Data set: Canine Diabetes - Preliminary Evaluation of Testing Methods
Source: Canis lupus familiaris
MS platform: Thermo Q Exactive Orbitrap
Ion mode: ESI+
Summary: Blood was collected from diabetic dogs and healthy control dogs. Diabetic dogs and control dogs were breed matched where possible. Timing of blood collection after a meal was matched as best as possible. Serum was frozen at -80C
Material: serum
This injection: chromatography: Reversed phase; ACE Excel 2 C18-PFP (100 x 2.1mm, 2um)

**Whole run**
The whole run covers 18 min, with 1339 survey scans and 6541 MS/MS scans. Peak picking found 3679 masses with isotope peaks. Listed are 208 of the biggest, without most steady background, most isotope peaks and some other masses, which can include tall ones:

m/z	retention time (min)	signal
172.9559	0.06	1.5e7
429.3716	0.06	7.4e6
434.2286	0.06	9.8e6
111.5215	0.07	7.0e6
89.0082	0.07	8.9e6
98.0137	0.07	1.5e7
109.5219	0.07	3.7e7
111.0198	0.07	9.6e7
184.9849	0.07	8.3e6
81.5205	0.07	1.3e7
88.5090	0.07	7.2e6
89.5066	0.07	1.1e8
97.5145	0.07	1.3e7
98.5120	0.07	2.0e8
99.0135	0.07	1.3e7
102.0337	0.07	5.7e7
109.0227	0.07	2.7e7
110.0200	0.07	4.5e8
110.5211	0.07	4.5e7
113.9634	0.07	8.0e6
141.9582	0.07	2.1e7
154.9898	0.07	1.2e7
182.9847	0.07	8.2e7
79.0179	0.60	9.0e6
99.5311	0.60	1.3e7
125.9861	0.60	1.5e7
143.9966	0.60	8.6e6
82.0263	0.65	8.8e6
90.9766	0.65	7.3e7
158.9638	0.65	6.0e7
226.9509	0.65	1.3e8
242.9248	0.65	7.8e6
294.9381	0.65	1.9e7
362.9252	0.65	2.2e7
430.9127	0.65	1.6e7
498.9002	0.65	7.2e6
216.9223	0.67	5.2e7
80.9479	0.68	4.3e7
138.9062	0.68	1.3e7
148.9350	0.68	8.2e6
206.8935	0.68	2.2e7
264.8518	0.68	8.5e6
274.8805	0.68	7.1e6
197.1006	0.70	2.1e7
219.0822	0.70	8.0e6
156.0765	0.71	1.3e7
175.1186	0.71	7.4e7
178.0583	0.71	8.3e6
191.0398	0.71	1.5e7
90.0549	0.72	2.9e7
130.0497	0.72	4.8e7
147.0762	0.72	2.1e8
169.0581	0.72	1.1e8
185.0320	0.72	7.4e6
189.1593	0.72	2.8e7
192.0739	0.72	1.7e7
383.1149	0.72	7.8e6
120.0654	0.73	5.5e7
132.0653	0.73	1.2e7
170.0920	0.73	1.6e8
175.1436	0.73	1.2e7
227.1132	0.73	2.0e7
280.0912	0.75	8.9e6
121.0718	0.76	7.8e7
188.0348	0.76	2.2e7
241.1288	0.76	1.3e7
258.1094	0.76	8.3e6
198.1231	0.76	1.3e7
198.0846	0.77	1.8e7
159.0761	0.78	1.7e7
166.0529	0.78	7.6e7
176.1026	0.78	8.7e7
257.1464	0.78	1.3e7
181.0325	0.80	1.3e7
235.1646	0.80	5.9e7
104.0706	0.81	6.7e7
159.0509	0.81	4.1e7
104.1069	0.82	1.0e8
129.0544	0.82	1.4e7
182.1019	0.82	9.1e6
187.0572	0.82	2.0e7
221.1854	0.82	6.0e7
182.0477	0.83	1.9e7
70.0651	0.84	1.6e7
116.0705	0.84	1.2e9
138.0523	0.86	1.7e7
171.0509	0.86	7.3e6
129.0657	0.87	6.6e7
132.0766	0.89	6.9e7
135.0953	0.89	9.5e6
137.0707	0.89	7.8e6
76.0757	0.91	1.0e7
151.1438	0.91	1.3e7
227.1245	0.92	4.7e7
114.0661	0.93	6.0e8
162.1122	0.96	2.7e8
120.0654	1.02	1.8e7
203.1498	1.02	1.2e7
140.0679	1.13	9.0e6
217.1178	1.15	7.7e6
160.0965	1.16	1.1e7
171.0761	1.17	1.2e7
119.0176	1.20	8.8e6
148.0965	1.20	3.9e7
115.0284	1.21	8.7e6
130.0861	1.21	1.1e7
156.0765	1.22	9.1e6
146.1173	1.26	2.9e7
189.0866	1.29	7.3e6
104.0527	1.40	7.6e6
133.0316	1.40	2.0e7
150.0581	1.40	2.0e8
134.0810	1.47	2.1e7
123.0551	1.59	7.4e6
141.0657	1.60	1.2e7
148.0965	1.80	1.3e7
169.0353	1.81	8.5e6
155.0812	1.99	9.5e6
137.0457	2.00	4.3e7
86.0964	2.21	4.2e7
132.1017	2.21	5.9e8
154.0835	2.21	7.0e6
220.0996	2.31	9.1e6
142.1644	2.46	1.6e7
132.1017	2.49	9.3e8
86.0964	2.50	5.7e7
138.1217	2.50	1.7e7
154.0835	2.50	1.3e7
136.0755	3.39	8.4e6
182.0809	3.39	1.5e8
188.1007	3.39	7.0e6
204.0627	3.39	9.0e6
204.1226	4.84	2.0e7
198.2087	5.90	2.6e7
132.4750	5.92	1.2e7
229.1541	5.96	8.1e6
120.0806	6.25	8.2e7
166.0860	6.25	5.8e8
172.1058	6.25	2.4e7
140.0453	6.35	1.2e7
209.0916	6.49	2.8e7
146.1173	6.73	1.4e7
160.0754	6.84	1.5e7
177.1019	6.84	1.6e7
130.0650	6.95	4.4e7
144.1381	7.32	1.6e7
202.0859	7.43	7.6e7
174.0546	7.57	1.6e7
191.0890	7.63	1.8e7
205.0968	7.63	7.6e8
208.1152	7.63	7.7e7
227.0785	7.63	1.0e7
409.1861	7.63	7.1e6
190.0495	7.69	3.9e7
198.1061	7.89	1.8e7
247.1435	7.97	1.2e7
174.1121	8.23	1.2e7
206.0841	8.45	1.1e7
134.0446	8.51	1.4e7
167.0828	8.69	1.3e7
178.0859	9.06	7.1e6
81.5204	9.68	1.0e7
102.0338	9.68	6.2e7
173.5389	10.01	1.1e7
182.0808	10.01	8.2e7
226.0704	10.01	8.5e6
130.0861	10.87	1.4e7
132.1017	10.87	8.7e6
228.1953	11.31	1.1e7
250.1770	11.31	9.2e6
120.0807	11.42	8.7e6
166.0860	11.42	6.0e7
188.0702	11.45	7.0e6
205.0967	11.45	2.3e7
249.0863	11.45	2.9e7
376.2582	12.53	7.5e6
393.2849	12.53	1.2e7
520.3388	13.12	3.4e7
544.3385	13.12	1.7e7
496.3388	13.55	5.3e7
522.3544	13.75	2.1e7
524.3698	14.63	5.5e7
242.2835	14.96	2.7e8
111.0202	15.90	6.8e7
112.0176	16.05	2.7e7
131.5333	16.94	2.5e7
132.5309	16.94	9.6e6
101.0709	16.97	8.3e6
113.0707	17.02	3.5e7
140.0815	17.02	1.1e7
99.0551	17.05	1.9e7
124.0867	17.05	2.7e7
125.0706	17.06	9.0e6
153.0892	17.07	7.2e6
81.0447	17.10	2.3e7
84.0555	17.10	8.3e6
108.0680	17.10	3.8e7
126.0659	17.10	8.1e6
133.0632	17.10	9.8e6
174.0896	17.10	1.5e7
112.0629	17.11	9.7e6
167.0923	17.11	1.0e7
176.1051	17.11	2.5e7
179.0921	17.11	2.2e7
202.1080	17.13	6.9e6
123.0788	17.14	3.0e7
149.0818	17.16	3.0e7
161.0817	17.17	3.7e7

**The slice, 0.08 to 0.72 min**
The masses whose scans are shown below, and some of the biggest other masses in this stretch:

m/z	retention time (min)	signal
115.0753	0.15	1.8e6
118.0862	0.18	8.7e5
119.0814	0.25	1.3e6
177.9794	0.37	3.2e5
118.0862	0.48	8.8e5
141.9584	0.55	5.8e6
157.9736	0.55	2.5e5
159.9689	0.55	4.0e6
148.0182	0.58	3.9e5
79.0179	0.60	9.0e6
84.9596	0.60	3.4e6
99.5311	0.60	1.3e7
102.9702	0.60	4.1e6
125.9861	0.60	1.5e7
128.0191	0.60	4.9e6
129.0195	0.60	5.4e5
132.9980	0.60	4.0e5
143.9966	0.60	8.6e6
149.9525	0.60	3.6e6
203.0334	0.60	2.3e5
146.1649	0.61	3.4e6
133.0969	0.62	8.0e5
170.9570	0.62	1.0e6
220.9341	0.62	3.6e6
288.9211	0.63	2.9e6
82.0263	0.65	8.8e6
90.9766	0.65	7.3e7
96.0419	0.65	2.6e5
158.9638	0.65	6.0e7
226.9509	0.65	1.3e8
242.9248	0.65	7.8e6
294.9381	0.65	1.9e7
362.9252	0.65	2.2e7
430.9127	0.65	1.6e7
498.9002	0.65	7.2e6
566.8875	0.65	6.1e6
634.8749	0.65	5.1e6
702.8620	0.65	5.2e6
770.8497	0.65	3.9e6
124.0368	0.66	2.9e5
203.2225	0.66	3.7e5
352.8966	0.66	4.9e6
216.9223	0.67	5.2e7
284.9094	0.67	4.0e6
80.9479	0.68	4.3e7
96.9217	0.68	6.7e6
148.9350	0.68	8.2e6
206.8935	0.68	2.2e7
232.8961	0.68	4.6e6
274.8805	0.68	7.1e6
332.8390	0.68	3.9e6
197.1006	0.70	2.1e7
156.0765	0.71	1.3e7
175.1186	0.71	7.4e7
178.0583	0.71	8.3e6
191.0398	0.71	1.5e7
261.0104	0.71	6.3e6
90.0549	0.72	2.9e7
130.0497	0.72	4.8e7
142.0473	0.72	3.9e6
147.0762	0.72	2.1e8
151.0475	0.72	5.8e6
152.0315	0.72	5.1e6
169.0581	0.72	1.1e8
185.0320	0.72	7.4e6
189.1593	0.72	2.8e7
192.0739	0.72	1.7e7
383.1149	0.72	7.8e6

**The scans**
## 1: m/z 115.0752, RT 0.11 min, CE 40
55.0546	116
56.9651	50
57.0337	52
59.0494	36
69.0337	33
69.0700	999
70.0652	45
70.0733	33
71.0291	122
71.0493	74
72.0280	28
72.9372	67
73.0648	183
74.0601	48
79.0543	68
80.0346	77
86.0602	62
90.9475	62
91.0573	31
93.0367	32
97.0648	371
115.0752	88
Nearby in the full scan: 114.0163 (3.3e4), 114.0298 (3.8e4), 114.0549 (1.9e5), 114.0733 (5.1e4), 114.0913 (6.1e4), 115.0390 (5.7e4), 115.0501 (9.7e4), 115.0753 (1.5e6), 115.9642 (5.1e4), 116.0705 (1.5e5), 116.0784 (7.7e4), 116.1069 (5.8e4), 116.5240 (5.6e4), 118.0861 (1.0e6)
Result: Likely formula C6H10O2 ([M+H]+, ion C6H11O2+). Likely class: Lactones.
Peak formulas, by exact mass:
- 115.0752 C6H11O2+ precursor
- 97.0648 C6H9O+
- 79.0543 C6H7+
- 73.0648 C4H9O+
- 71.0493 C4H7O+
- 69.0700 C5H9+
- 57.0337 C3H5O+
- 55.0546 C4H7+

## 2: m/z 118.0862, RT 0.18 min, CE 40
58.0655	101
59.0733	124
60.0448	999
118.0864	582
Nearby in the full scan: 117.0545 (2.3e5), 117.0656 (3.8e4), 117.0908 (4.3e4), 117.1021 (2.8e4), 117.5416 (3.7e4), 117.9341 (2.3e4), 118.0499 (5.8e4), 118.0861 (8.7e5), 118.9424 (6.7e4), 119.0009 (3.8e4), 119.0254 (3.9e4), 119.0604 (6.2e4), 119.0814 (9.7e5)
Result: Ion formula C5H12NO2+; adduct and structure open.
Peak formulas, by exact mass:
- 118.0864 C5H12NO2+ precursor
- 60.0448 C2H6NO+
- 58.0655 C3H8N+

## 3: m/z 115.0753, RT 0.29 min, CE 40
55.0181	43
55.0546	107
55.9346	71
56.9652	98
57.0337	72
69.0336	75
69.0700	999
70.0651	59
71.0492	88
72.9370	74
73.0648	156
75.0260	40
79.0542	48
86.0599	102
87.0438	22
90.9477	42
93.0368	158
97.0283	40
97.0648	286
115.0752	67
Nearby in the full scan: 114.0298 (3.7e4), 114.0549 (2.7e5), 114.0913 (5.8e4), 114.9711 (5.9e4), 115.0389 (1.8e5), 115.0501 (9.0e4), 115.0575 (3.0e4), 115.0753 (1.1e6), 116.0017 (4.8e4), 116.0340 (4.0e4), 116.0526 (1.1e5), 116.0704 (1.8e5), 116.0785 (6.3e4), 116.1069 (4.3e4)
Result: Likely formula C6H10O2 ([M+H]+, ion C6H11O2+).
Candidates for C6H10O2 [M+H]+, with the chance of each:
- 5-Hexanolide, CC1CCCC(=O)O1 (0.08)
- Caprolactone, O=C1CCCCCO1 (0.07)
- none of these (0.85)
Peak formulas, by exact mass:
- 115.0752 C6H11O2+ precursor
- 97.0648 C6H9O+
- 79.0542 C6H7+
- 73.0648 C4H9O+
- 71.0492 C4H7O+
- 69.0700 C5H9+
- 69.0336 C4H5O+
- 57.0337 C3H5O+
- 55.0546 C4H7+
- 55.0181 C3H3O+

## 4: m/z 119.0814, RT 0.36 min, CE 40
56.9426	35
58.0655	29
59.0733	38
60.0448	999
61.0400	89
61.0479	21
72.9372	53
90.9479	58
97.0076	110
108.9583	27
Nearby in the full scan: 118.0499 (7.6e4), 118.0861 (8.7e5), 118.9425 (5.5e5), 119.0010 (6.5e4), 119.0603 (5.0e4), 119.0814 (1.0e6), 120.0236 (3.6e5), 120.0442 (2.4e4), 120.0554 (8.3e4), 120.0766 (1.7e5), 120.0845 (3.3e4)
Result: Ion formula C4H11N2O2+; adduct and structure open.
Peak formulas, by exact mass:
- 60.0448 C2H6NO+

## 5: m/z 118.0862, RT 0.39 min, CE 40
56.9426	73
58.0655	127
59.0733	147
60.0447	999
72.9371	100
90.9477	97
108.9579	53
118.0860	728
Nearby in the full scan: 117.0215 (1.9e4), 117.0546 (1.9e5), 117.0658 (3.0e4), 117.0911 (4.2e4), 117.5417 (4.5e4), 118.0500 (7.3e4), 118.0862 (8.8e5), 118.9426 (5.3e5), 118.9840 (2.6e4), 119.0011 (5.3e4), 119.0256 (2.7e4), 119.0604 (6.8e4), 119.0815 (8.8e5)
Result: Ion formula C5H12NO2+; adduct and structure open.
Peak formulas, by exact mass:
- 118.0860 C5H12NO2+ precursor
- 60.0447 C2H6NO+
- 58.0655 C3H8N+

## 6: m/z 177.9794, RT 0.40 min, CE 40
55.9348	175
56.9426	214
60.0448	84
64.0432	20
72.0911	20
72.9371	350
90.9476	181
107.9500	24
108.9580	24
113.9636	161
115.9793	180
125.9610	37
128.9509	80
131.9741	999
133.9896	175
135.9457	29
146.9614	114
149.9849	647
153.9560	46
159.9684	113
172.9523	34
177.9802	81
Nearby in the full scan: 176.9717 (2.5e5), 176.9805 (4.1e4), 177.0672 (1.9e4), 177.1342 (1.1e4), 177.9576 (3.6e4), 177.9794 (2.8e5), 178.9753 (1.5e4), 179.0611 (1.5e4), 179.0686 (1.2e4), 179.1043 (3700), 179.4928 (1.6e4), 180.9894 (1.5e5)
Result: Reads as inorganic or metal-containing ion.

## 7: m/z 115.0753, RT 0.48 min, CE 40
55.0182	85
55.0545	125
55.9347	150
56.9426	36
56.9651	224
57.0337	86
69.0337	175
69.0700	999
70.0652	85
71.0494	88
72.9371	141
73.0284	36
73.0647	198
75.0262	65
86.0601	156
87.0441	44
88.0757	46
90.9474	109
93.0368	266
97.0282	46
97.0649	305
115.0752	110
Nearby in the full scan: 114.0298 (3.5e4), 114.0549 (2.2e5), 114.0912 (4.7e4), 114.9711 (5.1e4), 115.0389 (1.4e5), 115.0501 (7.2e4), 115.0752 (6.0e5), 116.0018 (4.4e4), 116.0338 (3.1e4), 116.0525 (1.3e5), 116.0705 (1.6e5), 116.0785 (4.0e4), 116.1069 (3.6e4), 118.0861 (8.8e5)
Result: Likely formula C6H10O2 ([M+H]+, ion C6H11O2+).
Candidates for C6H10O2 [M+H]+, with the chance of each:
- 5-Hexanolide, CC1CCCC(=O)O1 (0.08)
- Caprolactone, O=C1CCCCCO1 (0.07)
- none of these (0.85)
Peak formulas, by exact mass:
- 115.0752 C6H11O2+ precursor
- 97.0649 C6H9O+
- 87.0441 C4H7O2+
- 73.0647 C4H9O+
- 71.0494 C4H7O+
- 69.0700 C5H9+
- 69.0337 C4H5O+
- 57.0337 C3H5O+
- 55.0545 C4H7+
- 55.0182 C3H3O+

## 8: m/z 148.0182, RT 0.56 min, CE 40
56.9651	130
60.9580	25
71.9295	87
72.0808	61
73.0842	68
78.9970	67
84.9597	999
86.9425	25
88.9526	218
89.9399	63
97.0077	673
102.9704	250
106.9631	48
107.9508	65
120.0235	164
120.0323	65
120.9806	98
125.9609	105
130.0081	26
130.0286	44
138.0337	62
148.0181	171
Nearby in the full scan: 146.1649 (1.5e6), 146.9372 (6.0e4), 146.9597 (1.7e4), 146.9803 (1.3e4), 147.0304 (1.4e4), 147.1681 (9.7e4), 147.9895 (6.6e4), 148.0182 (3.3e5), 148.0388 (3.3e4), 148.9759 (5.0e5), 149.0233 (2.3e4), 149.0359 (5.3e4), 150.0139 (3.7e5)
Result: Mass differences fit CO to 120.0235. No formula scored well. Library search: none.

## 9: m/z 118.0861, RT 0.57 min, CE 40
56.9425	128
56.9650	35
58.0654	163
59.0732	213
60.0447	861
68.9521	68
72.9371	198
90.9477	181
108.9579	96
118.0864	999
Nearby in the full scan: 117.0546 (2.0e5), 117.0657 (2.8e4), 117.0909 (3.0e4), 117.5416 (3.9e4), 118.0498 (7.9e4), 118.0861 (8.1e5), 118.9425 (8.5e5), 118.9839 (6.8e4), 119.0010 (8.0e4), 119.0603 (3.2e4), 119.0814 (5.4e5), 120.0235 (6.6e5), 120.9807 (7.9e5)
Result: Ion formula C5H12NO2+; adduct and structure open.
Peak formulas, by exact mass:
- 118.0864 C5H12NO2+ precursor
- 60.0447 C2H6NO+
- 58.0654 C3H8N+

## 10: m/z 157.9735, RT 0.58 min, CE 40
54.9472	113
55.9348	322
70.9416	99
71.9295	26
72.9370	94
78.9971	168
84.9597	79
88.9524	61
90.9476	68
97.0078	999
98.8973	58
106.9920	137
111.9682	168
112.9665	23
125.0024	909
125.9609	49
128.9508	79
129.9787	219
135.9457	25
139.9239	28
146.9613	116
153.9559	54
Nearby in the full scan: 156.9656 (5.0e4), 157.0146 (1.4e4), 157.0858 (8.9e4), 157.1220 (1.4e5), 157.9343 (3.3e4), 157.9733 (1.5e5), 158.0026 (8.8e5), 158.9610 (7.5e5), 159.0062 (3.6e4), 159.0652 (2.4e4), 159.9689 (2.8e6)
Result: Reads as inorganic or metal-containing ion. A better scan would help confirm this. The spectrum may be mixed.

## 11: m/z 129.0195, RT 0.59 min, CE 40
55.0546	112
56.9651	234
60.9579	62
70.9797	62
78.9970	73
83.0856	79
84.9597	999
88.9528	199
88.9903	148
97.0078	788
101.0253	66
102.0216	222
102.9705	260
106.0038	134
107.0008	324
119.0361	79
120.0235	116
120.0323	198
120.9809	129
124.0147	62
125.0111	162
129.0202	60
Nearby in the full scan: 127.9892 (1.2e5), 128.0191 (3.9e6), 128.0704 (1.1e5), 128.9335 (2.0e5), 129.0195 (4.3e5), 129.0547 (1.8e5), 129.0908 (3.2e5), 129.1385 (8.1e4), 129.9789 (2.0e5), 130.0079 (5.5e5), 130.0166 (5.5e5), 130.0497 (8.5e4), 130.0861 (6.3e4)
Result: No formula scored well. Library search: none. The spectrum may be mixed.

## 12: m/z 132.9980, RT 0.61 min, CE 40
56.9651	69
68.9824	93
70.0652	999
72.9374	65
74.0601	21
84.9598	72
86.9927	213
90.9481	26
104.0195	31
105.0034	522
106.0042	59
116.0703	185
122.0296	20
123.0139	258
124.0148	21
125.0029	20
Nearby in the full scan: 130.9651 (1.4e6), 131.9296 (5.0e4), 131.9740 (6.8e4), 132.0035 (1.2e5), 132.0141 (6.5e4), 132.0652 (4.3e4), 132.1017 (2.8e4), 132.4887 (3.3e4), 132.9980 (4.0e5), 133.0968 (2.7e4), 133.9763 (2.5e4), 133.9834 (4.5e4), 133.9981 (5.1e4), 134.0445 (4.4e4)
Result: Reads as magnesium adduct ion (MgC2H5O5+).

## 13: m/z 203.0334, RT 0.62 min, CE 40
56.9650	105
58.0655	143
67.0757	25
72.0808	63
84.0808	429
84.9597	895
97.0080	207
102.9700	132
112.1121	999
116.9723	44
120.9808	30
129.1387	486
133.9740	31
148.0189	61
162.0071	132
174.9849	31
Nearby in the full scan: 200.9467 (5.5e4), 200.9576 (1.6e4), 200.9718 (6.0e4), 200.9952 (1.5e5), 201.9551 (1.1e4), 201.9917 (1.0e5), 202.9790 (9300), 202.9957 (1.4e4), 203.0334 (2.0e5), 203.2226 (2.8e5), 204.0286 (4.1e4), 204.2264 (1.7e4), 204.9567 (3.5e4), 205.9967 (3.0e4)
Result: Reads as calcium adduct ion (CaC5H11N2O4+). A better scan would help confirm this. The spectrum may be mixed.

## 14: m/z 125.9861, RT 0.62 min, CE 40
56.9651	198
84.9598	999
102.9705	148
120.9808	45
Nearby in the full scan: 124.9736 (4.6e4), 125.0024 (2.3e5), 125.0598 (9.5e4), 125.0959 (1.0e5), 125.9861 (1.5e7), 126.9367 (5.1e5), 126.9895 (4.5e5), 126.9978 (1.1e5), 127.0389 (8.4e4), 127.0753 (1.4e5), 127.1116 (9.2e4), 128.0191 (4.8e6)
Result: Reads as calcium adduct ion (CaC3H4NO2+).

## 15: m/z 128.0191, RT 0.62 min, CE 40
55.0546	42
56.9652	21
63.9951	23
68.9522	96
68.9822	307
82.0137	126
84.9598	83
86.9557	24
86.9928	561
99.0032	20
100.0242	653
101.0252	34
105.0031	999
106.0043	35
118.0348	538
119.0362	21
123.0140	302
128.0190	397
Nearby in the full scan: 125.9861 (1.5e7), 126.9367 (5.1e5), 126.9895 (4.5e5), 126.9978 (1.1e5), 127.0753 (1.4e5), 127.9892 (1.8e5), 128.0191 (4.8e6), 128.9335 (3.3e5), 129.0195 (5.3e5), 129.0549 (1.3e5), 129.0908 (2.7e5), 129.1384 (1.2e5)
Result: Reads as magnesium adduct ion (MgC3H6NO3+).

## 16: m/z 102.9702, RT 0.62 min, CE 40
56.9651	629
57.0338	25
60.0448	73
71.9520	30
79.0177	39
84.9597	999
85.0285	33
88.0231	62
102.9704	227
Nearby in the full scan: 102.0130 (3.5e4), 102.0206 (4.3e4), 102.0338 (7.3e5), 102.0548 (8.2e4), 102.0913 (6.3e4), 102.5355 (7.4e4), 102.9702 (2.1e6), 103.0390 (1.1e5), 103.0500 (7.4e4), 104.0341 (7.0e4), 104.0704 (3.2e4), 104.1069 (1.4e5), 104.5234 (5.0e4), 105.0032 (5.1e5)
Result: Mass differences fit H2O to 84.9597, CH2O2 to 56.9651. No formula scored well. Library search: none.

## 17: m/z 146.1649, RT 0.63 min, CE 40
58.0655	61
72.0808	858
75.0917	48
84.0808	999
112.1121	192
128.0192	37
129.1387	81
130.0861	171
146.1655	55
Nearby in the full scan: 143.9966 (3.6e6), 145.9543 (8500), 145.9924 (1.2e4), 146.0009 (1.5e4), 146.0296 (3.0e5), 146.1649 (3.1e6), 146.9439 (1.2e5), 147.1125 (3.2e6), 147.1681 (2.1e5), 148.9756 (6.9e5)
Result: Putatively spermidine (C7H19N3, [M+H]+): NCCCCNCCCN No standard was run, so an isomer is possible.
Peak formulas, by exact mass:
- 146.1655 C7H20N3+ precursor
- 129.1387 C7H17N2+
- 75.0917 C3H11N2+
- 72.0808 C4H10N+
- 58.0655 C3H8N+

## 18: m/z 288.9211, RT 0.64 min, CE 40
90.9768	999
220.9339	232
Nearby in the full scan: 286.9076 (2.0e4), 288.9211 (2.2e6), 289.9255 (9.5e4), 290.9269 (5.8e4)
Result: Reads as inorganic or metal-containing ion. A better scan would help confirm this.

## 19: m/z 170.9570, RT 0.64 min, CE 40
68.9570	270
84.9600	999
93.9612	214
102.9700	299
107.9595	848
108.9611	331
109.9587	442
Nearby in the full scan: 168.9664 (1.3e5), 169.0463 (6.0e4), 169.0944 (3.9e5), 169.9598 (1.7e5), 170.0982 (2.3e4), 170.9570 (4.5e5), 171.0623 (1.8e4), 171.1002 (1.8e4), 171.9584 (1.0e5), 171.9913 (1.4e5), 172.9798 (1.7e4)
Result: Reads as inorganic or metal-containing ion.

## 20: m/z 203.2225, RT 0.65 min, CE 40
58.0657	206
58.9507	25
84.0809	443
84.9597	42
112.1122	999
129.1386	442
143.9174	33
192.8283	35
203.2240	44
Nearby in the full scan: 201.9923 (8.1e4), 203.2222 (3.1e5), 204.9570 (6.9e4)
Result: Spermine, NCCCNCCCCNCCCN; C10H26N4, [M+H]+. No standard was run.
Candidates for C10H26N4 [M+H]+, with the chance of each:
- Spermine, NCCCNCCCCNCCCN (0.92)
- none of these (0.08)
Peak formulas, by exact mass:
- 203.2240 C10H27N4+ precursor
- 129.1386 C7H17N2+
- 84.0809 C5H10N+
- 58.0657 C3H8N+

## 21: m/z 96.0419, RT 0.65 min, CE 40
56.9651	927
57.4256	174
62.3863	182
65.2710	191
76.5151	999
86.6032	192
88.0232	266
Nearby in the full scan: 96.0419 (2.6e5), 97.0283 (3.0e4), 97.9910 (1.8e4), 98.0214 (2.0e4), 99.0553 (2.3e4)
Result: Ion formula C3H7NNaO+; adduct and structure open. This ion alone may not settle the call. Some main peaks are unassigned, so the spectrum may be mixed.

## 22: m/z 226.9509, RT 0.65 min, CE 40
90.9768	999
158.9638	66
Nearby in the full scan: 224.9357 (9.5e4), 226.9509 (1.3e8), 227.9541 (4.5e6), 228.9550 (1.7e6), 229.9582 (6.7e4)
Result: Reads as salt cluster ion.

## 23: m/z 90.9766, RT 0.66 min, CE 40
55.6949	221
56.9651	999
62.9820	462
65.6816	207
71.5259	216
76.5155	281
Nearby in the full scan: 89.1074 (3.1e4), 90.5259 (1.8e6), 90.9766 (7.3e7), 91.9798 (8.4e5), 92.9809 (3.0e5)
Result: Reads as salt cluster ion. A better scan would help confirm this.

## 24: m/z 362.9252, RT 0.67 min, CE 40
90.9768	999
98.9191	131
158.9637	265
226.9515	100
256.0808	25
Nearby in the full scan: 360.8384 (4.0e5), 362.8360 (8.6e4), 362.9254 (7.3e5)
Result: Reads as salt cluster ion.

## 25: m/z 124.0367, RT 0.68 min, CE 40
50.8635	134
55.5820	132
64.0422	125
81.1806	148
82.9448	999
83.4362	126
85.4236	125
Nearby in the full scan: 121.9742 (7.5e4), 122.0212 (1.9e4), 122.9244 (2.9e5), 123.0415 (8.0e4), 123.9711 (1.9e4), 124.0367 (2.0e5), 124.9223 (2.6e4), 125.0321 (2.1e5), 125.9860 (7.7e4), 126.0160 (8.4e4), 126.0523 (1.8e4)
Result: Best ion formula, uncertain: C4H7NNaO2+. This ion alone may not settle the call. Some main peaks are unassigned, so the spectrum may be mixed.

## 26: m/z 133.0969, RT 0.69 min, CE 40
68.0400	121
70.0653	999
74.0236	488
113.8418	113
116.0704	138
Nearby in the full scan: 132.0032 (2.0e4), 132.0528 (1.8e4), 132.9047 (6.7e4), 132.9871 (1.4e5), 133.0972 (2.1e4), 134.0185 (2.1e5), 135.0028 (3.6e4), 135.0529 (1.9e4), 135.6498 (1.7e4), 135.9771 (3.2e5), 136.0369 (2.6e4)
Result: Likely formula C5H12N2O2 ([M+H]+, ion C5H13N2O2+). The spectrum may be mixed.
Candidates for C5H12N2O2 [M+H]+, with the chance of each:
- 2,4-diaminopentanoic acid, CC(N)CC(N)C(=O)O (0.12)
- Ornithine, NCCCC(N)C(=O)O (0.04)
- none of these (0.84)
Peak formulas, by exact mass:
- 116.0704 C5H10NO2+
- 74.0236 C2H4NO2+
- 70.0653 C4H8N+

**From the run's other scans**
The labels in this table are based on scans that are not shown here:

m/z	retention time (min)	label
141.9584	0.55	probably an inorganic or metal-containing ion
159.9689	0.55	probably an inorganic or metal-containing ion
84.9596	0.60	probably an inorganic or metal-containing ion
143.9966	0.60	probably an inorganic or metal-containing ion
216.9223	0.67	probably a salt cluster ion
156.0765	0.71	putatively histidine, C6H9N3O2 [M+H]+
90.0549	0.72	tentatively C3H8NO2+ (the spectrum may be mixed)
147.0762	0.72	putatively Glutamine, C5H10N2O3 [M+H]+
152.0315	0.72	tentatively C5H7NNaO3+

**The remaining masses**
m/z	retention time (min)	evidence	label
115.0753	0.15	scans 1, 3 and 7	probably C6H10O2 [M+H]+
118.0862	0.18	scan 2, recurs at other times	C5H12NO2+ (perhaps background, or a peak's tail)
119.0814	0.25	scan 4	C4H11N2O2+
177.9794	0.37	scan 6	probably an inorganic or metal-containing ion
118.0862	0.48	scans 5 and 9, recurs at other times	C5H12NO2+ (perhaps background, or a peak's tail)
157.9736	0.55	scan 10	probably an inorganic or metal-containing ion
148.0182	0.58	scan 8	unknown
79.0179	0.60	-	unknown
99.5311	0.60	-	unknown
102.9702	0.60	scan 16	unknown
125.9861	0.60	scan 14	probably a calcium adduct ion
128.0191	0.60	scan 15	probably a magnesium adduct ion
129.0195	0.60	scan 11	unknown
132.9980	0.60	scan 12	probably a magnesium adduct ion
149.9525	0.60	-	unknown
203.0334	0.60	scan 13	probably a calcium adduct ion
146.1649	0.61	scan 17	putatively spermidine, C7H19N3 [M+H]+
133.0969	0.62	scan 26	probably C5H12N2O2 [M+H]+ (the spectrum may be mixed)
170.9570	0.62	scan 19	probably an inorganic or metal-containing ion
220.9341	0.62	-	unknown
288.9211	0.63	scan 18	probably an inorganic or metal-containing ion
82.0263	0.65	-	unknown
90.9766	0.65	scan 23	probably a salt cluster ion
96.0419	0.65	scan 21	probably C3H7NNaO+ (the spectrum may be mixed)
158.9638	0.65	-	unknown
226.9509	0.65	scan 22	probably a salt cluster ion
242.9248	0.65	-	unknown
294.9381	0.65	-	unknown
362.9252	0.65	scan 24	probably a salt cluster ion
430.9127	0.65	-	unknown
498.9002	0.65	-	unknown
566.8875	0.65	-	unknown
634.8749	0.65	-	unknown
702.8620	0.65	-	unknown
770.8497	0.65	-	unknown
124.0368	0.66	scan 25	tentatively C4H7NNaO2+ (the spectrum may be mixed)
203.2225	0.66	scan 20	Spermine, C10H26N4 [M+H]+
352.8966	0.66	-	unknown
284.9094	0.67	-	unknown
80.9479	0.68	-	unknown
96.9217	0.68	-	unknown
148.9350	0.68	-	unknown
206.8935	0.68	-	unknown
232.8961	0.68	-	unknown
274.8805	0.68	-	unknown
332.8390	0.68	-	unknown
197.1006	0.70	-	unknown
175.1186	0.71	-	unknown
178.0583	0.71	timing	probably [M+Na]+ of the molecule that gives 156.0765 (putatively histidine)
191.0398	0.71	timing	probably [M+2Na-H]+ of the molecule that gives 147.0762 (putatively Glutamine)
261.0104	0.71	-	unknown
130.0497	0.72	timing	probably [M+H-NH3]+ of the molecule that gives 147.0762 (putatively Glutamine)
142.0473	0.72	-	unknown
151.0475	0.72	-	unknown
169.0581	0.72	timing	probably [M+Na]+ of the molecule that gives 147.0762 (putatively Glutamine)
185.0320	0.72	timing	probably [M+K]+ of the molecule that gives 147.0762 (putatively Glutamine)
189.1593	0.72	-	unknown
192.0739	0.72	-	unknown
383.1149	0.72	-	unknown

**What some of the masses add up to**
- At 0.71 min, 2 masses probably come from one molecule, putatively histidine (C6H9N3O2): 156.0765 [M+H]+ and 178.0583 [M+Na]+.
- At 0.72 min, 5 masses probably come from one molecule, putatively Glutamine (C5H10N2O3): 147.0762 [M+H]+, 169.0581 [M+Na]+, 185.0320 [M+K]+, 191.0398 [M+2Na-H]+ and 130.0497 [M+H-NH3]+.